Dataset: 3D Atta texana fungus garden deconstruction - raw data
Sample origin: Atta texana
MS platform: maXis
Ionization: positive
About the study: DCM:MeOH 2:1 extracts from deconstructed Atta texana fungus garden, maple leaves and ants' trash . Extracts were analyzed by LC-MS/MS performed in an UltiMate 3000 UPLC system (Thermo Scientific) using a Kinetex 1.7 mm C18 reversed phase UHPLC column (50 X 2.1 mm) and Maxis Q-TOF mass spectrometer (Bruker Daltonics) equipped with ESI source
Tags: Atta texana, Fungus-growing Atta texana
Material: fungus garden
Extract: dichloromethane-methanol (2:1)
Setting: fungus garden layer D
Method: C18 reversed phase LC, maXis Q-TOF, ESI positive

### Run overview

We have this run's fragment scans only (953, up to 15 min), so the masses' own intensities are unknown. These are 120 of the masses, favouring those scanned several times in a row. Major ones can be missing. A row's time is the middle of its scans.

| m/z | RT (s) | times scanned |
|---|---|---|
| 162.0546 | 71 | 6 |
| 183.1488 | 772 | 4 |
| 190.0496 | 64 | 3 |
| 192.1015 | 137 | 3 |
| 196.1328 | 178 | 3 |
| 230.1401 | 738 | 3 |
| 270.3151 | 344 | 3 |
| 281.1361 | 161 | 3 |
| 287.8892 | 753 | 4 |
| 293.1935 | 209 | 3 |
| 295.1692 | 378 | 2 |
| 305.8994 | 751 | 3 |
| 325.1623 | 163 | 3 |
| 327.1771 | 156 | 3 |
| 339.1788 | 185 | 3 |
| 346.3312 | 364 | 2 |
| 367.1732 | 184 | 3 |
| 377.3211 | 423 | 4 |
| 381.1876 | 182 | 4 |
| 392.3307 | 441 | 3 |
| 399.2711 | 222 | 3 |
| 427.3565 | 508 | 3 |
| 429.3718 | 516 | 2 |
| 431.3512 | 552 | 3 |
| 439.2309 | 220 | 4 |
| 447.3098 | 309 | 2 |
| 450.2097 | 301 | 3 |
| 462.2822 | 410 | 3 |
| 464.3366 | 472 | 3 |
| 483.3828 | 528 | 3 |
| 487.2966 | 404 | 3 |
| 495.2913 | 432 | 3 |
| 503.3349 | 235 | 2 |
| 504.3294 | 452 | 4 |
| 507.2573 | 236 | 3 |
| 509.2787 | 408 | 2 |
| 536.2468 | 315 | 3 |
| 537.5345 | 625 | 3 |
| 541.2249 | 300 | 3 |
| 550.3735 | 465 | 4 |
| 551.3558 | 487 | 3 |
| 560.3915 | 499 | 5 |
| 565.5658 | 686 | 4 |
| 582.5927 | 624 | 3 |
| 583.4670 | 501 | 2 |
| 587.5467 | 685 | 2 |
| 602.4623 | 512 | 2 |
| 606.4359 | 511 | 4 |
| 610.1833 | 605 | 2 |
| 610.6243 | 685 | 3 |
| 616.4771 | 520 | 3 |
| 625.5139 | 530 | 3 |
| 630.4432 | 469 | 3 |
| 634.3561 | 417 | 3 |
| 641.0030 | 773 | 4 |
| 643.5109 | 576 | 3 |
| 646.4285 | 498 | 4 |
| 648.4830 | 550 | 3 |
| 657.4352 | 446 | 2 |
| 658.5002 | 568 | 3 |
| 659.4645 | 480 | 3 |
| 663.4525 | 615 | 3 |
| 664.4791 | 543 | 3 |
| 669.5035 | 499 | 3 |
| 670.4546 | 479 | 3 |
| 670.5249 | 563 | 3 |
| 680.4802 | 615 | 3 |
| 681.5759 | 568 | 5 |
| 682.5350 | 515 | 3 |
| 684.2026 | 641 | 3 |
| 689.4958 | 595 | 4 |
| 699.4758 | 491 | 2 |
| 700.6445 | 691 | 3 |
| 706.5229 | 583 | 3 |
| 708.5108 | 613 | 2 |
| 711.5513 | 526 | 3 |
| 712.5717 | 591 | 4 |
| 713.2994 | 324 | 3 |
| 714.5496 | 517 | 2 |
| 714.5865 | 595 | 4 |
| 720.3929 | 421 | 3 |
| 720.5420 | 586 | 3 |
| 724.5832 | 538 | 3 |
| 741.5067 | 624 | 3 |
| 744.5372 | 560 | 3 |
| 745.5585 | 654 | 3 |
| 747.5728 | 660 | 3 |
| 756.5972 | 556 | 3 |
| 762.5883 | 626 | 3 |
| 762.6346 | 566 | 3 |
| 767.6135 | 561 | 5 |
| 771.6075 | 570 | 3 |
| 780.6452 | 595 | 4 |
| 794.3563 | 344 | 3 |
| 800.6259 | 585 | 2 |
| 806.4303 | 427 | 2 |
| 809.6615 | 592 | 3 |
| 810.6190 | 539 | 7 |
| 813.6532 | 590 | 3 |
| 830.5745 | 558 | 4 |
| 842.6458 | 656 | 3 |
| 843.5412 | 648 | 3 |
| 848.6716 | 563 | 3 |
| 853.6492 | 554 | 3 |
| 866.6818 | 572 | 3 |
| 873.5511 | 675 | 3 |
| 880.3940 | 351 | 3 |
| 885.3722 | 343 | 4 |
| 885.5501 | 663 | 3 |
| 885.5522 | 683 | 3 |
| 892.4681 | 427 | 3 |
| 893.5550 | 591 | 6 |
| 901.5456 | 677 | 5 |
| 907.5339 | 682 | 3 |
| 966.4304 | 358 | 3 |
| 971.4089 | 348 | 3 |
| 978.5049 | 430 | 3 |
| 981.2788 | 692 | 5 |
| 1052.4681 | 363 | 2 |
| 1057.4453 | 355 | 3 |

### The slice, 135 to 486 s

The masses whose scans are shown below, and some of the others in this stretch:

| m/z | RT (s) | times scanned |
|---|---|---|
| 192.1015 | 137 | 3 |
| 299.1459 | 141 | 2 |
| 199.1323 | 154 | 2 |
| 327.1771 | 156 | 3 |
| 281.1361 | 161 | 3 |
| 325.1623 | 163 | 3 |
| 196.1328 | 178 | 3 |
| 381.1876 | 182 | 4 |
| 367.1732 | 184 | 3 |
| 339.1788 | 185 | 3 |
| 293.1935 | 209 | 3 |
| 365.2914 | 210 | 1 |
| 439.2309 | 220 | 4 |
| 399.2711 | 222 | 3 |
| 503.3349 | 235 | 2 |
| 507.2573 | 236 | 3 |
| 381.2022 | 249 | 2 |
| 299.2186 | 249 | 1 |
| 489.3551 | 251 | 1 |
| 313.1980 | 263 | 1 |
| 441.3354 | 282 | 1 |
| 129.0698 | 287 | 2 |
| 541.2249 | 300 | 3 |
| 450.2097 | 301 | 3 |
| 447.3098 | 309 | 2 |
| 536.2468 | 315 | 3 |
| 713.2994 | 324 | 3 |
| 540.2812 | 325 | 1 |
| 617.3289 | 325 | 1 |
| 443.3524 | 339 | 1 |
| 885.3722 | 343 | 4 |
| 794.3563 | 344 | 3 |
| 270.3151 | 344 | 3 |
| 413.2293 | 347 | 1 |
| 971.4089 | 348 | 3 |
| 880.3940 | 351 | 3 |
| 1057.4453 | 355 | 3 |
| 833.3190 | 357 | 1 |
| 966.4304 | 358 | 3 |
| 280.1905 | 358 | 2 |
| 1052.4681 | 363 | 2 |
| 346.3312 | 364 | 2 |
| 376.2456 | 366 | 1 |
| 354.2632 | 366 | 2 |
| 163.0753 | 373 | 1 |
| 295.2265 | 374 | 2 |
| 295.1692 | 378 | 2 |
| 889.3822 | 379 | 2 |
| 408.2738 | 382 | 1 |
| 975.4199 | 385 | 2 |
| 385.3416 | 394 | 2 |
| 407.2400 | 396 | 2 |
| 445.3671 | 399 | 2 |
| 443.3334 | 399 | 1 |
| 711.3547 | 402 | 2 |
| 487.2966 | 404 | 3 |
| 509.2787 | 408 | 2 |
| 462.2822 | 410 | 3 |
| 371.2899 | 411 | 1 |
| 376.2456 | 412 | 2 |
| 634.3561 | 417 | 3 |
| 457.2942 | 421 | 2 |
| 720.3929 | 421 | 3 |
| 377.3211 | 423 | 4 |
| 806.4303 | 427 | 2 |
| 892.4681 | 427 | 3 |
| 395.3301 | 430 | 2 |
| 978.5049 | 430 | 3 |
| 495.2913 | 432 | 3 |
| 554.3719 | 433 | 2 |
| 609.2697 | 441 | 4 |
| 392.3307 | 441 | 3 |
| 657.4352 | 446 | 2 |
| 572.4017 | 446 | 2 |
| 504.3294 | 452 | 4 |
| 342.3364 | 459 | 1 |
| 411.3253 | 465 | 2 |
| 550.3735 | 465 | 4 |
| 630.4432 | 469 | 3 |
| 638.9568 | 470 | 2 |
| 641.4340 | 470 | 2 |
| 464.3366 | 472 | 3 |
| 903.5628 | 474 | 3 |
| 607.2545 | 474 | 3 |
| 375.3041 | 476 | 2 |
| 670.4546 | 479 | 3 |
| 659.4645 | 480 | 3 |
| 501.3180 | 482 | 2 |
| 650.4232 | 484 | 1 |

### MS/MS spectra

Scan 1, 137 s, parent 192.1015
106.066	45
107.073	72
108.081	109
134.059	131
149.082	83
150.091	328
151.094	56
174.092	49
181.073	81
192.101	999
The ion is C11H14NO2+. Class: Pyridines and derivatives.
Peak assignments: m/z 192.101 C11H14NO2+ (precursor) | m/z 150.091 C9H12NO+ (loss of C2H2O) | m/z 134.059 C8H8NO+ (loss of C3H6O) | m/z 108.081 C7H10N+ (loss of C4H4O2) | m/z 107.073 C7H9N+•

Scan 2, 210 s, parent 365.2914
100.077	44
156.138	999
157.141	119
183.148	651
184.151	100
Ion formula probably C20H37N4O2+. This ion alone may not settle the call.
Peak assignments: m/z 183.148 C10H19N2O+ | m/z 156.138 C9H18NO+

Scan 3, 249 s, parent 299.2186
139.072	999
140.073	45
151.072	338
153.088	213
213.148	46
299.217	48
Ion C13H27N6O2+, likely [M+H]+ of C13H26N6O2; structure open.
Candidates for C13H26N6O2 [M+H]+, with the chance of each: 2-N,4-N-bis(butoxymethyl)-1,3,5-triazine-2,4,6-triamine, CCCCOCNc1nc(N)nc(NCOCCCC)n1: 0.42 | 2-N,2-N-bis(butoxymethyl)-1,3,5-triazine-2,4,6-triamine, CCCCOCN(COCCCC)c1nc(N)nc(N)n1: 0.22 | none of these: 0.36

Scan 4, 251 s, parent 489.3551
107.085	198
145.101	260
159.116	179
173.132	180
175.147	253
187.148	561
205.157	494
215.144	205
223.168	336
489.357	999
The ion is C30H49O5+.
Peak assignments: m/z 489.357 C30H49O5+ (precursor) | m/z 223.168 C14H23O2+ | m/z 215.144 C15H19O+ | m/z 187.148 C14H19+ | m/z 173.132 C13H17+ | m/z 145.101 C11H13+ | m/z 107.085 C8H11+

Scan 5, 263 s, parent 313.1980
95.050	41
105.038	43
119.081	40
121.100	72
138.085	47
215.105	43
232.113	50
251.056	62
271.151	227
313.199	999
Mass differences fit C3H6 to 271.151. By mass alone: 119.081 C4H11N2O2+. No confident formula. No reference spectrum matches.

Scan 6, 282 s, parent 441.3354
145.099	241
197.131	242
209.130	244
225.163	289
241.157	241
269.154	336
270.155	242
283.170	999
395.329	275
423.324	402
The ion is C29H45O3+. Class: Steroids and steroid derivatives.
Peak assignments: m/z 423.324 C29H43O2+ (loss of H2O) | m/z 395.329 C28H43O+ (loss of CH2O2) | m/z 283.170 C19H23O2+ | m/z 269.154 C18H21O2+ | m/z 225.163 C17H21+

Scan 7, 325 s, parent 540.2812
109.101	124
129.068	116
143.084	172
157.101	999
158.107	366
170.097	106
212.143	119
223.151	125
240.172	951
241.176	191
Ion formula probably C27H42NO10+. A better scan would help confirm this.
Peak assignments: m/z 212.143 C15H18N+ | m/z 170.097 C12H12N+ | m/z 157.101 C12H13+ | m/z 109.101 C8H13+

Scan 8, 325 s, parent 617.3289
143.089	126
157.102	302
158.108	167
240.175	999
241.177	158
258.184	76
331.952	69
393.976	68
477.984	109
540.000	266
By mass alone: 157.102 C12H13+. No confident formula. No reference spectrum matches.

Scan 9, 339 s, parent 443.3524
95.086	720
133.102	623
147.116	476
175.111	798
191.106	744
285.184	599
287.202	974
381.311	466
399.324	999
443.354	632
The ion is C29H47O3+.
Peak assignments: m/z 443.354 C29H47O3+ (precursor) | m/z 399.324 C27H43O2+ (loss of C2H4O) | m/z 285.184 C19H25O2+ | m/z 191.106 C12H15O2+ | m/z 147.116 C11H15+ | m/z 133.102 C10H13+ | m/z 95.086 C7H11+

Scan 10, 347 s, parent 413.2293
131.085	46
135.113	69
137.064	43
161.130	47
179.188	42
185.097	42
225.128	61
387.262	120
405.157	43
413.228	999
Ion formula probably C23H34NaO5+.

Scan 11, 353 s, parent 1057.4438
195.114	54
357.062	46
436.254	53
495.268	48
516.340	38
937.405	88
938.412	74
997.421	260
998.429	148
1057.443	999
The ion is C48H74NaO24+.
Peak assignments: m/z 998.429 C46H71NaO22+• | m/z 997.421 C46H70NaO22+ (loss of C2H4O2) | m/z 495.268 C37H35O+

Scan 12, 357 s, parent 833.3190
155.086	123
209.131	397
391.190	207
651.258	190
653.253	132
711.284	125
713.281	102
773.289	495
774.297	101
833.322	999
Ion formula probably C39H54NaO18+.
Peak assignments: m/z 833.322 C39H54NaO18+ (precursor) | m/z 653.253 C33H42NaO12+ | m/z 391.190 C25H27O4+ | m/z 155.086 C12H11+

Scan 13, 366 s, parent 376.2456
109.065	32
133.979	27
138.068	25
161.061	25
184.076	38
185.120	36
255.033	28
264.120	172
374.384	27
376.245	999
The ion is C20H35NNaO4+. This ion alone may not settle the call.
Peak assignments: m/z 376.245 C20H35NNaO4+ (precursor) | m/z 264.120 C12H19NNaO4+ | m/z 185.120 C13H15N+• | m/z 138.068 C8H10O2+• | m/z 109.065 C7H9O+

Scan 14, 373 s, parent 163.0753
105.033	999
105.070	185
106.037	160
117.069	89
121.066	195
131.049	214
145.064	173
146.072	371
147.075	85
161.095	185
The ion is C10H11O2+. Possibly formed in the source.
Peak assignments: m/z 146.072 C10H10O+• | m/z 145.064 C10H9O+ (loss of H2O) | m/z 131.049 C9H7O+ (loss of CH4O) | m/z 121.066 C8H9O+ (loss of C2H2O) | m/z 117.069 C9H9+ (loss of CH2O2) | m/z 105.070 C8H9+ (loss of C2H2O2) | m/z 105.033 C7H5O+ (loss of C3H6O)

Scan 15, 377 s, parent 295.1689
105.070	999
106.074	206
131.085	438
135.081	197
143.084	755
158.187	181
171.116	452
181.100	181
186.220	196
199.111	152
The ion is C20H23O2+.
Peak assignments: m/z 199.111 C14H15O+ (loss of C6H8O) | m/z 181.100 C14H13+ | m/z 171.116 C13H15+ | m/z 143.084 C11H11+ | m/z 131.085 C10H11+ | m/z 105.070 C8H9+

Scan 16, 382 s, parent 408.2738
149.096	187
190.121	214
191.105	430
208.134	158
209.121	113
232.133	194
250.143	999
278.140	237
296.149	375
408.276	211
The ion is C23H38NO5+.
Peak assignments: m/z 408.276 C23H38NO5+ (precursor) | m/z 296.149 C15H22NO5+ | m/z 278.140 C15H20NO4+ | m/z 250.143 C14H20NO3+ | m/z 232.133 C14H18NO2+ | m/z 209.121 C15H15N+• | m/z 208.134 C12H18NO2+ | m/z 149.096 C10H13O+

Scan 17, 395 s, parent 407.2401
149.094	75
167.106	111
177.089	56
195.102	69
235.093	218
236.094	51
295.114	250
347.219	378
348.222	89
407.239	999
Ion C21H36NaO6+, likely [M+Na]+ of C21H36O6; structure open.
Peak assignments: m/z 407.239 C21H36NaO6+ (precursor) | m/z 347.219 C19H32NaO4+ (loss of C2H4O2) | m/z 295.114 C13H20NaO6+ | m/z 235.093 C11H16NaO4+ | m/z 195.102 C11H15O3+ | m/z 177.089 C9H14NaO2+ | m/z 167.106 C10H15O2+ | m/z 149.094 C8H14NaO+

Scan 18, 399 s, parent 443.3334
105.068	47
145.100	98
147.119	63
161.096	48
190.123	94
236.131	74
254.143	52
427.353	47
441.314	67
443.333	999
No confident formula. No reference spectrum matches.

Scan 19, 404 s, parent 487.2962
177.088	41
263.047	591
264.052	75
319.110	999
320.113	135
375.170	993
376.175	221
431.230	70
Tentatively CC(C)(C)c1cc2c(c(C(C)(C)C)c1)OP(=O)(O)Oc1c(cc(C(C)(C)C)cc1C(C)(C)C)C2 (C29H43O4P, [M+H]+). Class: Organic phosphoric acids and derivatives.
Peak assignments: m/z 375.170 C21H28O4P+ | m/z 319.110 C17H20O4P+ | m/z 263.047 C13H12O4P+
Candidates for C29H43O4P [M+H]+, with the chance of each: CC(C)(C)c1cc2c(c(C(C)(C)C)c1)OP(=O)(O)Oc1c(cc(C(C)(C)C)cc1C(C)(C)C)C2: 0.52 | CC(C)(C)c1ccc2c(C(C)(C)C)c1Cc1c(C(C)(C)C)ccc(c1C(C)(C)C)OP(=O)(O)O2: 0.04 | COP1(=O)Oc2c(cc(C(C)(C)C)cc2C(C)(C)C)-c2cc(C(C)(C)C)cc(C(C)(C)C)c2O1: 0.04 | CC(C)(C)c1cc2c(c(C(C)(C)C)c1)Cc1c(cc(C(C)(C)C)cc1C(C)(C)C)OP(=O)(O)O2: 0.04 | none of these: 0.36

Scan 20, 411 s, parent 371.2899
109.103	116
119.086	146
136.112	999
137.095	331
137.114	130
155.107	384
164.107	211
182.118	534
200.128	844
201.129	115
Ion C20H39N2O4+, likely [M+NH4]+ of C20H35NO4; structure open.
Peak assignments: m/z 200.128 C10H18NO3+ | m/z 182.118 C10H16NO2+ | m/z 164.107 C10H14NO+ | m/z 155.107 C9H15O2+ | m/z 137.095 C9H13O+ | m/z 136.112 C9H14N+ | m/z 119.086 C9H11+

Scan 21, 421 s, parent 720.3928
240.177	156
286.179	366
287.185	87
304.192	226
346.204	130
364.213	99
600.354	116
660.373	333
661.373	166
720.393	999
Mass differences fit C2H4O2 to 660.373. No confident formula. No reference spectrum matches.

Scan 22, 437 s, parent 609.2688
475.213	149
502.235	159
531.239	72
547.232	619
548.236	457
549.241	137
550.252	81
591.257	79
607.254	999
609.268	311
Ion formula probably C35H37N4O6+. A better scan would help confirm this.

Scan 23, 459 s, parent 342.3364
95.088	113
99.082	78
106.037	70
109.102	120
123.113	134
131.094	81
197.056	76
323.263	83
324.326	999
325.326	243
Ion C21H44NO2+, likely [M+H]+ of C21H43NO2; structure open.
Peak assignments: m/z 324.326 C21H42NO+ (loss of H2O) | m/z 109.102 C8H13+

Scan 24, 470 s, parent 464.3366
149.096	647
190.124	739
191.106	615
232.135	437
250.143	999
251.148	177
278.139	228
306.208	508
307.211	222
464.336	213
Ion formula probably C27H46NO5+. A better scan would help confirm this.
Peak assignments: m/z 464.336 C27H46NO5+ (precursor) | m/z 278.139 C15H20NO4+ | m/z 250.143 C14H20NO3+ | m/z 191.106 C12H15O2+ | m/z 149.096 C10H13O+

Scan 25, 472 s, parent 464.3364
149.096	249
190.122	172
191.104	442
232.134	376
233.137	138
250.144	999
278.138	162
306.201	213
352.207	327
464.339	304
Ion formula probably C27H46NO5+.

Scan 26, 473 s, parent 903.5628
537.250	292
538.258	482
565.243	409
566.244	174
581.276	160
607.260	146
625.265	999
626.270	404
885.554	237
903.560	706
Ion formula probably C55H75N4O7+. A better scan would help confirm this.
Peak assignments: m/z 903.560 C55H75N4O7+ (precursor) | m/z 885.554 C55H73N4O6+ (loss of H2O) | m/z 625.265 C35H37N4O7+ | m/z 581.276 C34H37N4O5+ | m/z 565.243 C33H33N4O5+ | m/z 538.258 C34H36NO5+ | m/z 537.250 C32H33N4O4+
Candidates for C55H74N4O7 [M+H]+, with the chance of each: C=Cc1c(C)c2cc3nc(c4c5nc(cc6[nH]c(cc1[nH]2)c(C)c6CC)C(C)=C5C(=O)OC4(O)C(=O)OC)C(CCC(=O)OCC=C(C)CCCC(C)CCCC(C)CCCC(C)C)C3C: 0.10 | C=Cc1c(C)c2cc3nc(c4c5nc(cc6[nH]c(cc1[nH]2)c(C)c6CC)C(C)=C5C1(O)OOC41C(=O)OC)C(CCC(=O)OCC=C(C)CCCC(C)CCCC(C)CCCC(C)C)C3C: 0.05 | none of these: 0.85

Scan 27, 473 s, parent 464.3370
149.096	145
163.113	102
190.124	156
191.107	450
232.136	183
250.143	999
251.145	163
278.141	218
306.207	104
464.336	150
Ion formula probably C27H46NO5+. A better scan would help confirm this.
Peak assignments: m/z 464.336 C27H46NO5+ (precursor) | m/z 306.207 C18H28NO3+ | m/z 250.143 C14H20NO3+ | m/z 191.107 C12H15O2+ | m/z 149.096 C10H13O+

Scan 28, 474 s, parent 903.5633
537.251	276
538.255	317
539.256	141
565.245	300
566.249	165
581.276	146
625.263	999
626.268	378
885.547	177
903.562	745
Ion formula probably C55H75N4O7+. A better scan would help confirm this.
Peak assignments: m/z 903.562 C55H75N4O7+ (precursor) | m/z 885.547 C55H73N4O6+ (loss of H2O) | m/z 625.263 C35H37N4O7+ | m/z 581.276 C34H37N4O5+ | m/z 566.249 C33H34N4O5+• | m/z 565.245 C33H33N4O5+ | m/z 538.255 C29H36N3O7+ | m/z 537.251 C32H33N4O4+
Candidates for C55H74N4O7 [M+H]+, with the chance of each: C=Cc1c(C)c2cc3nc(c4c5nc(cc6[nH]c(cc1[nH]2)c(C)c6CC)C(C)=C5C(=O)OC4(O)C(=O)OC)C(CCC(=O)OCC=C(C)CCCC(C)CCCC(C)CCCC(C)C)C3C: 0.10 | C=Cc1c(C)c2cc3nc(c4c5nc(cc6[nH]c(cc1[nH]2)c(C)c6CC)C(C)=C5C1(O)OOC41C(=O)OC)C(CCC(=O)OCC=C(C)CCCC(C)CCCC(C)CCCC(C)C)C3C: 0.05 | none of these: 0.85

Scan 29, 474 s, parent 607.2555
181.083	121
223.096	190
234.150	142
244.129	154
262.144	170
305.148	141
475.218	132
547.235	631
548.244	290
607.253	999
Ion formula probably C35H35N4O6+. A better scan would help confirm this.
Peak assignments: m/z 607.253 C35H35N4O6+ (precursor) | m/z 547.235 C33H31N4O4+ (loss of C2H4O2) | m/z 262.144 C15H20NO3+ | m/z 244.129 C10H18N3O4+ | m/z 234.150 C14H20NO2+ | m/z 223.096 C12H15O4+ | m/z 181.083 C8H11N3O2+•

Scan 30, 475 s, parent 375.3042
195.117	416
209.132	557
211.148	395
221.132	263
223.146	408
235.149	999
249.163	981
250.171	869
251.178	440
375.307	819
Ion formula probably C28H39+. A better scan would help confirm this.
Peak assignments: m/z 375.307 C28H39+ (precursor) | m/z 251.178 C19H23+ | m/z 250.171 C19H22+• | m/z 249.163 C19H21+ | m/z 235.149 C18H19+ | m/z 221.132 C17H17+ | m/z 211.148 C16H19+ | m/z 209.132 C16H17+ | m/z 195.117 C15H15+

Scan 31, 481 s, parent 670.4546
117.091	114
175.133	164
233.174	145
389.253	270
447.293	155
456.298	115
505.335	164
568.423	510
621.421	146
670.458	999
No confident formula. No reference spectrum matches.

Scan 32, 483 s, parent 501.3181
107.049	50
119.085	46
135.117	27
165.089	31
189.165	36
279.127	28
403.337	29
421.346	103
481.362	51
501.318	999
By mass alone: 135.117 C10H15+, 107.049 C7H7O+. No confident formula. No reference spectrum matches.

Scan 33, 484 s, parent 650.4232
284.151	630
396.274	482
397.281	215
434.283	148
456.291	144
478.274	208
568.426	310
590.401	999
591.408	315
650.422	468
Ion C34H61NNaO9+, likely [M+Na]+ of C34H61NO9; structure open. Class: Carboxylic acids and derivatives.
Peak assignments: m/z 650.422 C34H61NNaO9+ (precursor) | m/z 591.408 C32H58NNaO7+• | m/z 590.401 C32H57NNaO7+ (loss of C2H4O2) | m/z 456.291 C22H43NNaO7+ | m/z 397.281 C19H41O8+ | m/z 396.274 C22H38NO5+

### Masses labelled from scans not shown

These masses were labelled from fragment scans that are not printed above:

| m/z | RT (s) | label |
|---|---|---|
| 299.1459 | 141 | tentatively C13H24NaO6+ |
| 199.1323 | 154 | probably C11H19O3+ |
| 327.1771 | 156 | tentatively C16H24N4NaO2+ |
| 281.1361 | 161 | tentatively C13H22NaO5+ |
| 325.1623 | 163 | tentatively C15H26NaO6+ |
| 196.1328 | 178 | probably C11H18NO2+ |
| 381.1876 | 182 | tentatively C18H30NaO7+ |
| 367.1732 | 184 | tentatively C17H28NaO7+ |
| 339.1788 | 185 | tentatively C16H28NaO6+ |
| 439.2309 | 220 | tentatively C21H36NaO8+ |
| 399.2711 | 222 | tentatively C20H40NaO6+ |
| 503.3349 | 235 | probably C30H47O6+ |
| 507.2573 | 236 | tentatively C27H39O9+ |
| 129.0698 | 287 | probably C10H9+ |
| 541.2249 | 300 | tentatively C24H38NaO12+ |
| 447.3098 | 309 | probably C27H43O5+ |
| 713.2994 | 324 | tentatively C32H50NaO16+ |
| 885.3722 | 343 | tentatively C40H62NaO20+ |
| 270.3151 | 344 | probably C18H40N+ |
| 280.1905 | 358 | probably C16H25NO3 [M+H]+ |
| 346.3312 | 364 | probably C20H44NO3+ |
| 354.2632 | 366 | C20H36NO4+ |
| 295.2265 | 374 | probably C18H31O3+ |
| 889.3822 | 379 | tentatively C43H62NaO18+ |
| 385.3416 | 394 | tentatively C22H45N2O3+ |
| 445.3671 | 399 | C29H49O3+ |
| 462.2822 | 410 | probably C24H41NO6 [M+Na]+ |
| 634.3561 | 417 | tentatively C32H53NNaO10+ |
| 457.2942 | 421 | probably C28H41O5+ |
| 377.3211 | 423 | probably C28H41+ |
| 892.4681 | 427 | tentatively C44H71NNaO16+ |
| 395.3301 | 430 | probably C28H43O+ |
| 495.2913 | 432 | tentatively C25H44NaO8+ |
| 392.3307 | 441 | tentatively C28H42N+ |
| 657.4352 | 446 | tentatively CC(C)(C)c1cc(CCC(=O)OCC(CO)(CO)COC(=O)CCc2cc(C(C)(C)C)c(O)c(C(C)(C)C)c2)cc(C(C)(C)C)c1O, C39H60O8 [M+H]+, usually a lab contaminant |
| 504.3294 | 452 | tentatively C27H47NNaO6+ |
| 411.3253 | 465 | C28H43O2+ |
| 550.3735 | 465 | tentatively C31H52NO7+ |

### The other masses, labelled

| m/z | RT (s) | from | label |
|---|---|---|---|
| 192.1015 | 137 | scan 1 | C11H14NO2+ |
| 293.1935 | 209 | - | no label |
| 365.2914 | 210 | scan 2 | tentatively C20H37N4O2+ |
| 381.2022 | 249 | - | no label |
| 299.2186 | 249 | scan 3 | probably C13H26N6O2 [M+H]+ |
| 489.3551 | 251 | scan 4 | C30H49O5+ |
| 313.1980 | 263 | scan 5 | no label |
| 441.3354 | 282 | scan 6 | C29H45O3+ |
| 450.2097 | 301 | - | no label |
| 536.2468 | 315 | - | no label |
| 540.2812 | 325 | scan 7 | tentatively C27H42NO10+ |
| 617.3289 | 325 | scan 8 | no label |
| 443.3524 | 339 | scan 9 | C29H47O3+ |
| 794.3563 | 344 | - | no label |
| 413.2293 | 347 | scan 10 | tentatively C23H34NaO5+ |
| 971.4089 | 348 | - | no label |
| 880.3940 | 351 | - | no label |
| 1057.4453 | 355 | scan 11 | C48H74NaO24+ |
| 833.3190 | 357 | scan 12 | tentatively C39H54NaO18+ |
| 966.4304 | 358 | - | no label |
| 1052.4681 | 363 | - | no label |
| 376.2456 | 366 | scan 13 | probably C20H35NNaO4+ |
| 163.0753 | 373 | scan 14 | C10H11O2+ |
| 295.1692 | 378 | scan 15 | C20H23O2+ |
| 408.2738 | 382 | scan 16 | C23H38NO5+ |
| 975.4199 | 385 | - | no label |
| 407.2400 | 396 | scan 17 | probably C21H36O6 [M+Na]+ |
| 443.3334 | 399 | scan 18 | no label |
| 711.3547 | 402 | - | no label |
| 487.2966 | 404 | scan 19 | tentatively CC(C)(C)c1cc2c(c(C(C)(C)C)c1)OP(=O)(O)Oc1c(cc(C(C)(C)C)cc1C(C)(C)C)C2, C29H43O4P [M+H]+, usually a lab contaminant |
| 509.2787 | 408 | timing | probably [M+Na]+ of the molecule that gives 487.2966 (C29H43O4P), usually a lab contaminant |
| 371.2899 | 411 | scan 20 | probably C20H35NO4 [M+NH4]+ |
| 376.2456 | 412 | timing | probably [M+Na]+ of the molecule that gives 371.2899 (C20H35NO4) |
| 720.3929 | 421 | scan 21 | no label |
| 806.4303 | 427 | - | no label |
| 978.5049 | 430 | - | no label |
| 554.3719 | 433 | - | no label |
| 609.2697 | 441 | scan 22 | tentatively C35H37N4O6+ |
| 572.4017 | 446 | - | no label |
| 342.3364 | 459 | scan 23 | probably C21H43NO2 [M+H]+ |
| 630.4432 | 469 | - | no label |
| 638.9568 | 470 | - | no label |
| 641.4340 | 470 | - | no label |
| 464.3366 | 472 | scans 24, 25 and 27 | tentatively C27H46NO5+ |
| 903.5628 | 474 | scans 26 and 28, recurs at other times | tentatively C55H75N4O7+ (perhaps background, or a peak's tail) |
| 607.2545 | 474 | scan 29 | tentatively C35H35N4O6+ |
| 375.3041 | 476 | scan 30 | tentatively C28H39+ |
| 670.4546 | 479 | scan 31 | no label |
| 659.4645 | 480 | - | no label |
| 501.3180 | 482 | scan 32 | no label |
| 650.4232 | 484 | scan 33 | probably C34H61NO9 [M+Na]+ |

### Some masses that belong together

- At 404 s, 2 masses probably come from one molecule, tentatively CC(C)(C)c1cc2c(c(C(C)(C)C)c1)OP(=O)(O)Oc1c(cc(C(C)(C)C)cc1C(C)(C)C)C2 (C29H43O4P), usually a lab contaminant: 487.2966 [M+H]+ and 509.2787 [M+Na]+.
- At 411 s, 2 masses probably come from one molecule, C20H35NO4: 371.2899 [M+NH4]+ and 376.2456 [M+Na]+.